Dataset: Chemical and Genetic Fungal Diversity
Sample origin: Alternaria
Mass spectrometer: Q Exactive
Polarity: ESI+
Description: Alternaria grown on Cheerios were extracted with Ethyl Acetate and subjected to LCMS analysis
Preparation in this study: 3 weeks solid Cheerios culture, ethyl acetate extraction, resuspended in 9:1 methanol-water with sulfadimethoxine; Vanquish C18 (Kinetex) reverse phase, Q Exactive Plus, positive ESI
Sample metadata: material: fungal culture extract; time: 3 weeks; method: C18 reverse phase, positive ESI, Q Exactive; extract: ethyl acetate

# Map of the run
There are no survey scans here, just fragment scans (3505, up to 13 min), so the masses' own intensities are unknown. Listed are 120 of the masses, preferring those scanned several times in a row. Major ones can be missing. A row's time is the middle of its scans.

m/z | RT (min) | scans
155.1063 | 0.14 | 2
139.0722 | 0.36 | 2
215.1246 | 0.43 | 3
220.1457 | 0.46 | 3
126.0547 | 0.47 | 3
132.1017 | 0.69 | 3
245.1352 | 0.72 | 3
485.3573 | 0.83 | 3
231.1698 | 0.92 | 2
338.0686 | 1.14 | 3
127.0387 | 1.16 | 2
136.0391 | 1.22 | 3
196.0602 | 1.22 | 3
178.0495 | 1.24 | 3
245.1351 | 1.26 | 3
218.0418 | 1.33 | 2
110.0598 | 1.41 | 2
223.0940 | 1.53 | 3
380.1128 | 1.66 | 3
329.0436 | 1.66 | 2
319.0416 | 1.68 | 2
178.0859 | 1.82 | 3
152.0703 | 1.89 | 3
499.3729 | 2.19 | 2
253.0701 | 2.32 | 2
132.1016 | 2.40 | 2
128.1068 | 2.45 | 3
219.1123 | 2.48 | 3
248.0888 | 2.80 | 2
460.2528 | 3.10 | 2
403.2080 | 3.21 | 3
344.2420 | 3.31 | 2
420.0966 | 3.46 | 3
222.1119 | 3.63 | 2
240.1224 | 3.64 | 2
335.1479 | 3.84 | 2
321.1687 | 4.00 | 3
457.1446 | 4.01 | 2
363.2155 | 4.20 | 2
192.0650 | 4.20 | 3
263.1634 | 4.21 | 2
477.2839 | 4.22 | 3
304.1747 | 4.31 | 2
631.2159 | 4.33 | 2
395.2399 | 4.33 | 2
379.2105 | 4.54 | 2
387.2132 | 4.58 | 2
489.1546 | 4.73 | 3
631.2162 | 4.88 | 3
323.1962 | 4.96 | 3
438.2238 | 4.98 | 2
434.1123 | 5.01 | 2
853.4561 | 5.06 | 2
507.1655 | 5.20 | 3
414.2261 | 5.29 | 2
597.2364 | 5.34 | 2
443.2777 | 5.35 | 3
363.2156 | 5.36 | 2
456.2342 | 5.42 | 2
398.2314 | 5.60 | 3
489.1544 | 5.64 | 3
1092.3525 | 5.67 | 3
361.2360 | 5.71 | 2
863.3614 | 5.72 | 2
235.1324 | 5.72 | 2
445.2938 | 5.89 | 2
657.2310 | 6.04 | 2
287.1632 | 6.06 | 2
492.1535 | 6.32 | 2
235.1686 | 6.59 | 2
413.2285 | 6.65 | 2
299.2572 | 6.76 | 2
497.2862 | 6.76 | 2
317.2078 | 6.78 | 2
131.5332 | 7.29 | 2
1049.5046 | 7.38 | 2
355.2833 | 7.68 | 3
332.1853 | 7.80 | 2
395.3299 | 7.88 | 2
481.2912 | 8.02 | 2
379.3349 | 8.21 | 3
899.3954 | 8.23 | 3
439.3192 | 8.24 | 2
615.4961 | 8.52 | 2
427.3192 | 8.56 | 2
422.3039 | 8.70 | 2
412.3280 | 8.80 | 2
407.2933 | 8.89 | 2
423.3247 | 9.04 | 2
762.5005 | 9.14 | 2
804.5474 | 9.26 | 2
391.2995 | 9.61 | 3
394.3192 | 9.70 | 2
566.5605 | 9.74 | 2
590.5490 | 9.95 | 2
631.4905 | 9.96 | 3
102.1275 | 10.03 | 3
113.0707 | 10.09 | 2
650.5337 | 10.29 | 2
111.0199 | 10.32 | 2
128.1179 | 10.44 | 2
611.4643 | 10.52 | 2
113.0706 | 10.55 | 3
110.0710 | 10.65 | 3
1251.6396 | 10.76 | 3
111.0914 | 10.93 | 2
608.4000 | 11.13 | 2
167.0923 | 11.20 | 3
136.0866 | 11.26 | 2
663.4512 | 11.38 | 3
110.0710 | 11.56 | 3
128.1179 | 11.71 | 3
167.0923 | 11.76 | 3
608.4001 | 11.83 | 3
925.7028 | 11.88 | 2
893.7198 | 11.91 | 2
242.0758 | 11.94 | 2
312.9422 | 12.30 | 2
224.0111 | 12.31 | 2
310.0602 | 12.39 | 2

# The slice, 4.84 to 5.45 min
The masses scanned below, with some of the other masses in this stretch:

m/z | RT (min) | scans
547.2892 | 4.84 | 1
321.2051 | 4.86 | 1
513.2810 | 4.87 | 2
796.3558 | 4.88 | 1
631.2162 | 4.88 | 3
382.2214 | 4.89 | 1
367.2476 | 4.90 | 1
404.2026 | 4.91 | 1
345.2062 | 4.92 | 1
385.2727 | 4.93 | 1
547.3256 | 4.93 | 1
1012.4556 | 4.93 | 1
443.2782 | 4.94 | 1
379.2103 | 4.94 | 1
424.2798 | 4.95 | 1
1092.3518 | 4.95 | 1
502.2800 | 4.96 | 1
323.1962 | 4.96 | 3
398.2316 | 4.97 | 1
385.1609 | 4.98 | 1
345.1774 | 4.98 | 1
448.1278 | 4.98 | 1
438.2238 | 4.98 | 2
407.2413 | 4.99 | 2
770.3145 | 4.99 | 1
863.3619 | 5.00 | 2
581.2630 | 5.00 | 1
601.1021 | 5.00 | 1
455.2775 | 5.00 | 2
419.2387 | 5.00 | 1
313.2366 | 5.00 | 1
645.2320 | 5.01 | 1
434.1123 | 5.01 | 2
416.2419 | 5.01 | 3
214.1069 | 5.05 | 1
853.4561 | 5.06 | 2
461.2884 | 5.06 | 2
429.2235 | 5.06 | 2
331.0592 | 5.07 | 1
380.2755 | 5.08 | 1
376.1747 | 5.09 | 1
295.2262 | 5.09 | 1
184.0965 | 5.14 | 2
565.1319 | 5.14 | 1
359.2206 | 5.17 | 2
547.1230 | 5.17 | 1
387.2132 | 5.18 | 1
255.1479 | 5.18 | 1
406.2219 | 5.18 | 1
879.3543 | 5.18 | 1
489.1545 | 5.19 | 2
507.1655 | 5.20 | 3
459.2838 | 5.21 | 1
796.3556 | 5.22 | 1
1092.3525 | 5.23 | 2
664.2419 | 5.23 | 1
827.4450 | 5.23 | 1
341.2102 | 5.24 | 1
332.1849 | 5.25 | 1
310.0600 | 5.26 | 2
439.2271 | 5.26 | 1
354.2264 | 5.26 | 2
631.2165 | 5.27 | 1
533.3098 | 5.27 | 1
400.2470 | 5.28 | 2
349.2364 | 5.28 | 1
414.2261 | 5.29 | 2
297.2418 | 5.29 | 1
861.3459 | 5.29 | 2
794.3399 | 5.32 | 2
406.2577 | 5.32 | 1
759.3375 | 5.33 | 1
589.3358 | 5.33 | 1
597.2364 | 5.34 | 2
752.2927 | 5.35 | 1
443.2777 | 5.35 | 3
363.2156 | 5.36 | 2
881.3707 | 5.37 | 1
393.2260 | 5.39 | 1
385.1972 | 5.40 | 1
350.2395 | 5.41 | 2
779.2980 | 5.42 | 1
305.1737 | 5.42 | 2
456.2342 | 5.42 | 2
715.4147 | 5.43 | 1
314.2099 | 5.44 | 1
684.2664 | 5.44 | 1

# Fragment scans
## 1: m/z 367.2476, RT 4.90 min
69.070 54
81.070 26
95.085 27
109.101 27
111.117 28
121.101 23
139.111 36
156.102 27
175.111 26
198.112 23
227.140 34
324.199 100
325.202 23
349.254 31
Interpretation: Best ion formula, uncertain: C21H35O5+.

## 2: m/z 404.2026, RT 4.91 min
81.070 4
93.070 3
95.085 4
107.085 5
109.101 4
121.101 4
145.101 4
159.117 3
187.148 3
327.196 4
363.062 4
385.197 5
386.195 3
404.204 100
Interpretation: Small ions: 145.101 C11H13+, 109.101 C8H13+, 107.085 C8H11+, 95.085 C7H11+, 81.070 C6H9+.

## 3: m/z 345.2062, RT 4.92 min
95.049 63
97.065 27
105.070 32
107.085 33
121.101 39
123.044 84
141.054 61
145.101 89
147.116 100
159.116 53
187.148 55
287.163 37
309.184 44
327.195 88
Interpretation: Tentative formulas, best first: C21H29O4+ 0.86; C16H34NaO4S+ 0.09. Neutral losses: H2O to 327.195. Small ions: 147.116 C11H15+, 145.101 C11H13+, 141.054 C7H9O3+, 123.044 C7H7O2+, 95.049 C6H7O+.

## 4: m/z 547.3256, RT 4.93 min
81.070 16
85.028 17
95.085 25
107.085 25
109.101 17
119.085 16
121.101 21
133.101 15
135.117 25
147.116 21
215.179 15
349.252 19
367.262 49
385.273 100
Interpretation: Assigned ions: 385.273 C25H37O3+, 367.262 C25H35O2+, 107.085 C8H11+, 95.085 C7H11+. Ion C31H47O8+, likely [M+H]+ of C31H46O8; structure open.

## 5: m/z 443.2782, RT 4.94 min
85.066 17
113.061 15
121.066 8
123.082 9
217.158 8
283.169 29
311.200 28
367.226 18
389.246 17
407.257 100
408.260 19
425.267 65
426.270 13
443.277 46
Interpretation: Ion formula C27H39O5+; adduct and structure open.

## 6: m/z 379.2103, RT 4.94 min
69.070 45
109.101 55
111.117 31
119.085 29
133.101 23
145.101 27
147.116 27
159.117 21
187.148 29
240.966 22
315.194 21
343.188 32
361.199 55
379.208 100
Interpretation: Neutral losses: 2 H2O to 343.188, CH2O2 + H2O to 315.194. Small ions: 145.101 C11H13+, 119.085 C9H11+, 111.117 C8H15+, 109.101 C8H13+, 69.070 C5H9+.

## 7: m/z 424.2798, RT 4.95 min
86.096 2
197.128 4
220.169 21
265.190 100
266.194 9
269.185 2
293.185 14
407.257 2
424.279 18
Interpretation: Ion C22H38N3O5+, likely [M+H]+ of C22H37N3O5; structure open. Likely class: Carboxylic acids and derivatives.

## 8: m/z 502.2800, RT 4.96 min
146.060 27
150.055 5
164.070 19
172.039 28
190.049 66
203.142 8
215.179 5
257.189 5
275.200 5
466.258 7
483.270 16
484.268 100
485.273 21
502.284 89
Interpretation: Tentative formulas, best first: C28H40NO7+ 0.56. Under C28H40NO7+: fragments: 484.268 C28H38NO6+, 203.142 C14H19O+, 190.049 C10H8NO3+, 172.039 C10H6NO2+, 164.070 C9H10NO2+, 146.060 C9H8NO+.

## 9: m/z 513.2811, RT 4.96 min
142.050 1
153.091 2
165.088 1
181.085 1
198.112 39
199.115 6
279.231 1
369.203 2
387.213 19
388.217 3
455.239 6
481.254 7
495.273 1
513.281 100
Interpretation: Fragments: 481.254 C27H38NaO6+, 455.239 C25H36NaO6+, 387.213 C21H32NaO5+. Ion C28H42NaO7+, likely [M+Na]+ of C28H42O7; structure open.

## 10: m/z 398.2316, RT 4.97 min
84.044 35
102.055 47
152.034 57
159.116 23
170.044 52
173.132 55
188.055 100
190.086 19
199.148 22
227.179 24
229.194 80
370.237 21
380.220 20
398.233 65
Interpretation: Ion C24H32NO4+, likely [M+H]+ of C24H31NO4; structure open. Likely class: Pyrrolines.
Chance of each structure for C24H31NO4 [M+H]+: 0.15 Altercrasin E, CC=CC1C=C2C=CC3CC(C)CCC3C2(C)C(=O)C12C(=O)NC(C(C)O)C2=O; 0.10 CC=CC=CC1C=CC2CC(C)C=CC2C1(C)C(O)=C1C(=O)NC(C(C)O)C1=O (in silico); 0.75 other

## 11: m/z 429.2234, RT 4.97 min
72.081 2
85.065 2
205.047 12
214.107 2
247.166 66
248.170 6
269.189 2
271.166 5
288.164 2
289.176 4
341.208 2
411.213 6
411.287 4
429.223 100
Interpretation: Ion C23H34NaO6+, likely [M+Na]+ of C23H34O6; structure open.

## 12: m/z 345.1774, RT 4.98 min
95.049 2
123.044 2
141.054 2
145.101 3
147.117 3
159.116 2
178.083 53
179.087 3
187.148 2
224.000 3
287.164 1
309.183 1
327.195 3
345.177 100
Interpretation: Best ion formula, uncertain: C17H26N2NaO4+. This ion alone may not settle the call.

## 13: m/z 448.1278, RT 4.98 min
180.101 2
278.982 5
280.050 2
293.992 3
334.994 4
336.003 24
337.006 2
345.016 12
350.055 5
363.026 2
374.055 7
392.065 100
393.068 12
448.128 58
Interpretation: Reads as metal adduct ion.

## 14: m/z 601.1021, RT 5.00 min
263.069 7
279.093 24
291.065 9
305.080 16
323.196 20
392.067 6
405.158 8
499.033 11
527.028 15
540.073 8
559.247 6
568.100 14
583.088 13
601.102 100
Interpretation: Unknown.

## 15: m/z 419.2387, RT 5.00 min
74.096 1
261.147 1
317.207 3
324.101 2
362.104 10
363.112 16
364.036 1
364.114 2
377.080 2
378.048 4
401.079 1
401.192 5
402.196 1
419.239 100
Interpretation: Ion formula C22H36NaO6+; adduct and structure open. This scan alone may not settle the call.

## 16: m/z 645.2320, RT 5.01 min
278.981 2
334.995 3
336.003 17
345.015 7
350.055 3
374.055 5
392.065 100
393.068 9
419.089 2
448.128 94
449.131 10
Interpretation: Best ion formula, uncertain: C33H39O13+. The selected precursor is its M+2 isotope peak.

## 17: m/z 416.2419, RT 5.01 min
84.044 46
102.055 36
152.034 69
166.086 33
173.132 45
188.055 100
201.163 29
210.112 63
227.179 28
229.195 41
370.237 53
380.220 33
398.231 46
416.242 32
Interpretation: Ion C24H34NO5+, likely [M+H]+ of C24H33NO5; structure open.

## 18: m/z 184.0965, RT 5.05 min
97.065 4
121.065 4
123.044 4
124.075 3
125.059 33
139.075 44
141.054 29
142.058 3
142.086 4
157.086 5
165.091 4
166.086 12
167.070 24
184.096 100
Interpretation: Ion C9H14NO3+, likely [M+H]+ of C9H13NO3; structure open.
Chance of each structure for C9H13NO3 [M+H]+: 0.15 3-Aipta, CC(=O)C1=C(O)C(C(C)C)NC1=O; 0.85 other

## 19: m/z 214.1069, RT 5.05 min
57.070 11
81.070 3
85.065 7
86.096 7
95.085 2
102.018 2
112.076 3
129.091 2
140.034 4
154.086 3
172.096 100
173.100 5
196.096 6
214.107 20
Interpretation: Assigned ions: 196.096 C10H14NO3+, 172.096 C8H14NO3+, 140.034 C6H6NO3+, 86.096 C5H12N+, 85.065 C5H9O+, 57.070 C4H9+. Ion formula C10H16NO4+; adduct and structure open.

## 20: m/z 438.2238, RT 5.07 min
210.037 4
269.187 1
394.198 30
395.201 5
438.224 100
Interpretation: Fragments: 394.198 C22H29NNaO4+, 210.037 C7H9NNaO5+. Ion C24H33NNaO5+, likely [M+Na]+ of C24H33NO5; structure open.

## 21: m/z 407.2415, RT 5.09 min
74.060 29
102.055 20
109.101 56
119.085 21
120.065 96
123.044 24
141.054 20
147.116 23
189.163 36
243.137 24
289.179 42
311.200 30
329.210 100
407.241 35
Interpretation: Appears at about the same time as scan 11, and the two masses fit one molecule, C23H34O6, as [M+Na]+ there and [M+H]+ here. That would make the ion C23H35O6+.

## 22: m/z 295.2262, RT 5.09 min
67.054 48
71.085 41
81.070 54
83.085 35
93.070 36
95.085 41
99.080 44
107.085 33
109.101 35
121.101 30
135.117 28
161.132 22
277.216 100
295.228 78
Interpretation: Level 3: C18H30O3 | [M+H]+ | FA 18:3;O or isomer. The places of the oxygens and of any double bond are not determined. Class: fatty acid.

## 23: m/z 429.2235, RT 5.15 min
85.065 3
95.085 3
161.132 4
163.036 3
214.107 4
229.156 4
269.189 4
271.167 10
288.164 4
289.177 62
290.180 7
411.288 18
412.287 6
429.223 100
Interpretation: Ion C23H34NaO6+, likely [M+Na]+ of C23H34O6; structure open.

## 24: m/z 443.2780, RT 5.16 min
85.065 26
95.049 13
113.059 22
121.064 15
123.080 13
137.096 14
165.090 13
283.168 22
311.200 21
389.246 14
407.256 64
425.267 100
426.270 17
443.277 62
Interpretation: Ion formula C27H39O5+; adduct and structure open.

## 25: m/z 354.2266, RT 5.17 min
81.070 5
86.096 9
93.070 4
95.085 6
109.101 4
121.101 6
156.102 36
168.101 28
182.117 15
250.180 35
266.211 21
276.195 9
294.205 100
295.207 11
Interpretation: Fragments: 294.205 C17H28NO3+, 250.180 C15H24NO2+, 168.101 C9H14NO2+, 156.102 C8H14NO2+. Ion C19H32NO5+, likely [M+H]+ of C19H31NO5; structure open.

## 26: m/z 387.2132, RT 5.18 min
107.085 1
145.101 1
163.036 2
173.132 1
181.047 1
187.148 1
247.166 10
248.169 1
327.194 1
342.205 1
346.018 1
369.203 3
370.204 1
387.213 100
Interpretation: Ion C21H32NaO5+, likely [M+Na]+ of C21H32O5; structure open.

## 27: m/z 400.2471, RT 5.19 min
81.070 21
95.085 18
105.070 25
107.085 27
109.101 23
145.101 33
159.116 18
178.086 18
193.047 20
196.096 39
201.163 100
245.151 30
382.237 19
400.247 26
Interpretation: Level 3: C24H33NO4 | [M+H]+ | Altersetin or isomer | CC=CC=CC1C=CC2CC(C)CCC2C1(C)C(O)=C1C(=O)C(C(C)O)N=C1O Ambiguous: CC=CC=CC1C=CC2CC(C)CCC2C1(C)C(=O)c1c(O)[nH]c(C(C)O)c1O fits too. Belongs to Organoheterocyclic compounds > Pyrrolines.

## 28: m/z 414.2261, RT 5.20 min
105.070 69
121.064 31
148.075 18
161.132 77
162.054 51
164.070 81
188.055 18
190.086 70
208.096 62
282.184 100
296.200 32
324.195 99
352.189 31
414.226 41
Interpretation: Ion formula C24H32NO5+; adduct and structure open.

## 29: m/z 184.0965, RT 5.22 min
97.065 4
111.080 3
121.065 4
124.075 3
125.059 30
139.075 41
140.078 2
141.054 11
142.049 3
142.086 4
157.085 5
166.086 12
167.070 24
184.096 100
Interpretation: Assigned ions: 139.075 C8H11O2+, 125.059 C7H9O2+. Ion C9H14NO3+, likely [M+H]+ of C9H13NO3; structure open.
Chance of each structure for C9H13NO3 [M+H]+: 0.15 3-Aipta, CC(=O)C1=C(O)C(C(C)C)NC1=O; 0.85 other

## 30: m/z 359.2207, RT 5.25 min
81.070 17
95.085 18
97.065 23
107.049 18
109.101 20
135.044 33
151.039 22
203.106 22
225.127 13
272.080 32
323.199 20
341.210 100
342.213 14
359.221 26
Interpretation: Ion C22H31O4+, likely [M+H]+ of C22H30O4; structure open.

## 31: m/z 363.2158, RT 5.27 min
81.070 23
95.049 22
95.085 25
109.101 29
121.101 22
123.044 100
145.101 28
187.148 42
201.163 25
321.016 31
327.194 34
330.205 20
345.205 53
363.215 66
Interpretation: Ion formula C21H31O5+; adduct and structure open.

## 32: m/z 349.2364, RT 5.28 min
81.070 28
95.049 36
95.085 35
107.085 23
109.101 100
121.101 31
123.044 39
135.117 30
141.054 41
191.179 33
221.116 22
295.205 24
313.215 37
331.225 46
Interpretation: Ion formula C21H33O4+; adduct and structure open. Likely class: Prenol lipids.

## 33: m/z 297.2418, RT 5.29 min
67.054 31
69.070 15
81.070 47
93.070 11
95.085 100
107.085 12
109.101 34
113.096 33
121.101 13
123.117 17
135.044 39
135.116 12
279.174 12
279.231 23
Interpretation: Ion formula C18H33O3+; adduct and structure open.

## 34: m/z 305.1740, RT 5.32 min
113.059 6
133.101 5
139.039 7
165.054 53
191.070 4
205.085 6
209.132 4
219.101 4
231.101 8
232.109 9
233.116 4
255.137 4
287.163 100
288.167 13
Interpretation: Ion formula C18H25O4+; adduct and structure open.

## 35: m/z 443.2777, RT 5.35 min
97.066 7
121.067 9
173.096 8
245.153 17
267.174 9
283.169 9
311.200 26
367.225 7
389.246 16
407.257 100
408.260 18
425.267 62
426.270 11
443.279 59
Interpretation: Fragments: 425.267 C27H37O4+, 407.257 C27H35O3+, 389.246 C27H33O2+, 311.200 C21H27O2+, 283.169 C19H23O2+, 245.153 C16H21O2+. Ion formula C27H39O5+; adduct and structure open.

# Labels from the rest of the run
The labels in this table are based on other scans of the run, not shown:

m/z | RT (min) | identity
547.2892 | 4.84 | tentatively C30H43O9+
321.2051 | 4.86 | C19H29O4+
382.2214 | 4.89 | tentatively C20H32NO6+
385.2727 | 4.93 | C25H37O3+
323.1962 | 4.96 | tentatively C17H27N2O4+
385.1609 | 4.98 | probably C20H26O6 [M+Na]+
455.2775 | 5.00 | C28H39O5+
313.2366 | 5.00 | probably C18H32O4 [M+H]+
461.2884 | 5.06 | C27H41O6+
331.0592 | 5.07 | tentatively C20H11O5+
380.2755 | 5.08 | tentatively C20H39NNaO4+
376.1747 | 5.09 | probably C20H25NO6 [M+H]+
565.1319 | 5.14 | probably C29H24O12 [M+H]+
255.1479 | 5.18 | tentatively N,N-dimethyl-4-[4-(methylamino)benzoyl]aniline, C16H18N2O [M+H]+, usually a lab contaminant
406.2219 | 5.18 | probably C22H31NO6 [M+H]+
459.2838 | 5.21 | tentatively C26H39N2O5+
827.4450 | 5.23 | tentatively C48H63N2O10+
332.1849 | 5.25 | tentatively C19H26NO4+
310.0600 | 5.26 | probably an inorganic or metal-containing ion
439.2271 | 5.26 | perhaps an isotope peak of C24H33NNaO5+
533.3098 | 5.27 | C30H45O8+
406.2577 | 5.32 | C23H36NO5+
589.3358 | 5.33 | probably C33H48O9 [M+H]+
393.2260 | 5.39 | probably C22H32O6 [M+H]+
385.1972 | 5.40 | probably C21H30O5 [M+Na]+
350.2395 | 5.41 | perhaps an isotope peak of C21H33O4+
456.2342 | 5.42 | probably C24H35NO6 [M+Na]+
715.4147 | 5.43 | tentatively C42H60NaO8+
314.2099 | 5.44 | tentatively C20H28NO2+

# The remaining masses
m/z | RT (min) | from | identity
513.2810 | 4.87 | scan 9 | probably C28H42O7 [M+Na]+
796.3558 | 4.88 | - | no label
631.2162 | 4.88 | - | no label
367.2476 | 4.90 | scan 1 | tentatively C21H35O5+
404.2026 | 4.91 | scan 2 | no label
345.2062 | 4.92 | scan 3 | no label
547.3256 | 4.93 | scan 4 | probably C31H46O8 [M+H]+
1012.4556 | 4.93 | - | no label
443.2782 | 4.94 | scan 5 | C27H39O5+
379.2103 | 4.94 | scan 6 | no label
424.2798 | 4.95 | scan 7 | probably C22H37N3O5 [M+H]+
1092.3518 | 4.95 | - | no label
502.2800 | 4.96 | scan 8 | no label
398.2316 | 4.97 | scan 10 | probably C24H31NO4 [M+H]+
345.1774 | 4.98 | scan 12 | tentatively C17H26N2NaO4+
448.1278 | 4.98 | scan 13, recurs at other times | probably a metal adduct ion (perhaps background, or a peak's tail)
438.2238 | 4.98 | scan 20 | probably C24H33NO5 [M+Na]+
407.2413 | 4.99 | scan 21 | probably C23H34O6 [M+H]+
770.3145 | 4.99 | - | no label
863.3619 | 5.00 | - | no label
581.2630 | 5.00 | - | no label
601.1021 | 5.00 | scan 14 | no label
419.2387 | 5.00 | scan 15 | probably C22H36NaO6+
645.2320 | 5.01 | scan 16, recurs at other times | perhaps an isotope peak of C33H39O13+ (perhaps background, or a peak's tail)
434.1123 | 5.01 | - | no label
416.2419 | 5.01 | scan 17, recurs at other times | probably C24H33NO5 [M+H]+ (perhaps background, or a peak's tail)
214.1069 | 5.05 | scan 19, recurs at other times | C10H16NO4+ (perhaps background, or a peak's tail)
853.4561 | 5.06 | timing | probably [2M+Na]+ of the molecule that gives 438.2238 (C24H33NO5)
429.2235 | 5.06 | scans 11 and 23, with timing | probably [M+Na]+ of the molecule that gives 407.2413 (C23H34O6)
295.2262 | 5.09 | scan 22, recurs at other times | tentatively FA 18:3;O or an isomer, C18H30O3 [M+H]+ (perhaps background, or a peak's tail)
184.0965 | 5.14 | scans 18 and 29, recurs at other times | probably C9H13NO3 [M+H]+ (perhaps background, or a peak's tail)
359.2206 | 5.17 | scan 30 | probably C22H30O4 [M+H]+
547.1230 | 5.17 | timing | probably [M+H-H2O]+ of the molecule that gives 565.1319 (C29H24O12)
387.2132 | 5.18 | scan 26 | probably C21H32O5 [M+Na]+
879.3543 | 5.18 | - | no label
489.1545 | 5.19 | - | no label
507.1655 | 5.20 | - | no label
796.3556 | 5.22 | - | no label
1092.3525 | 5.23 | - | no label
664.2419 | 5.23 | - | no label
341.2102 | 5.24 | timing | probably [M+H-H2O]+ of the molecule that gives 359.2206 (C22H30O4)
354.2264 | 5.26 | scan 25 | probably C19H31NO5 [M+H]+
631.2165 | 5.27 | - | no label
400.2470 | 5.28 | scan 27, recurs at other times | tentatively Altersetin or an isomer, C24H33NO4 [M+H]+ (perhaps background, or a peak's tail)
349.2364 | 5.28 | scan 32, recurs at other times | C21H33O4+ (perhaps background, or a peak's tail)
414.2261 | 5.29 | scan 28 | C24H32NO5+
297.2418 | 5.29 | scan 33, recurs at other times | C18H33O3+ (perhaps background, or a peak's tail)
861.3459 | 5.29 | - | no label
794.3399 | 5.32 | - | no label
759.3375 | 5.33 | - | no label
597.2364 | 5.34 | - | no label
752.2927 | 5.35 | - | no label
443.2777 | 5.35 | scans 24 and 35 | C27H39O5+
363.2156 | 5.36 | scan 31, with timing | probably [M+H]+ of the molecule that gives 385.1972 (C21H30O5)
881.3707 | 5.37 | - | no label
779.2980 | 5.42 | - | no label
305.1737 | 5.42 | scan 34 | C18H25O4+
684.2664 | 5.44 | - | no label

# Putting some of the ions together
- At 4.98 min, 2 masses probably come from one molecule, C24H33NO5: 438.2238 [M+Na]+ and 853.4561 [2M+Na]+.
- At 4.99 min, 2 masses probably come from one molecule, C23H34O6: 407.2413 [M+H]+ and 429.2235 [M+Na]+.
- At 5.14 min, 2 masses probably come from one molecule, C29H24O12: 565.1319 [M+H]+ and 547.1230 [M+H-H2O]+.
- At 5.17 min, 2 masses probably come from one molecule, C22H30O4: 359.2206 [M+H]+ and 341.2102 [M+H-H2O]+.
- At 5.40 min, 2 masses probably come from one molecule, C21H30O5: 385.1972 [M+Na]+ and 363.2156 [M+H]+.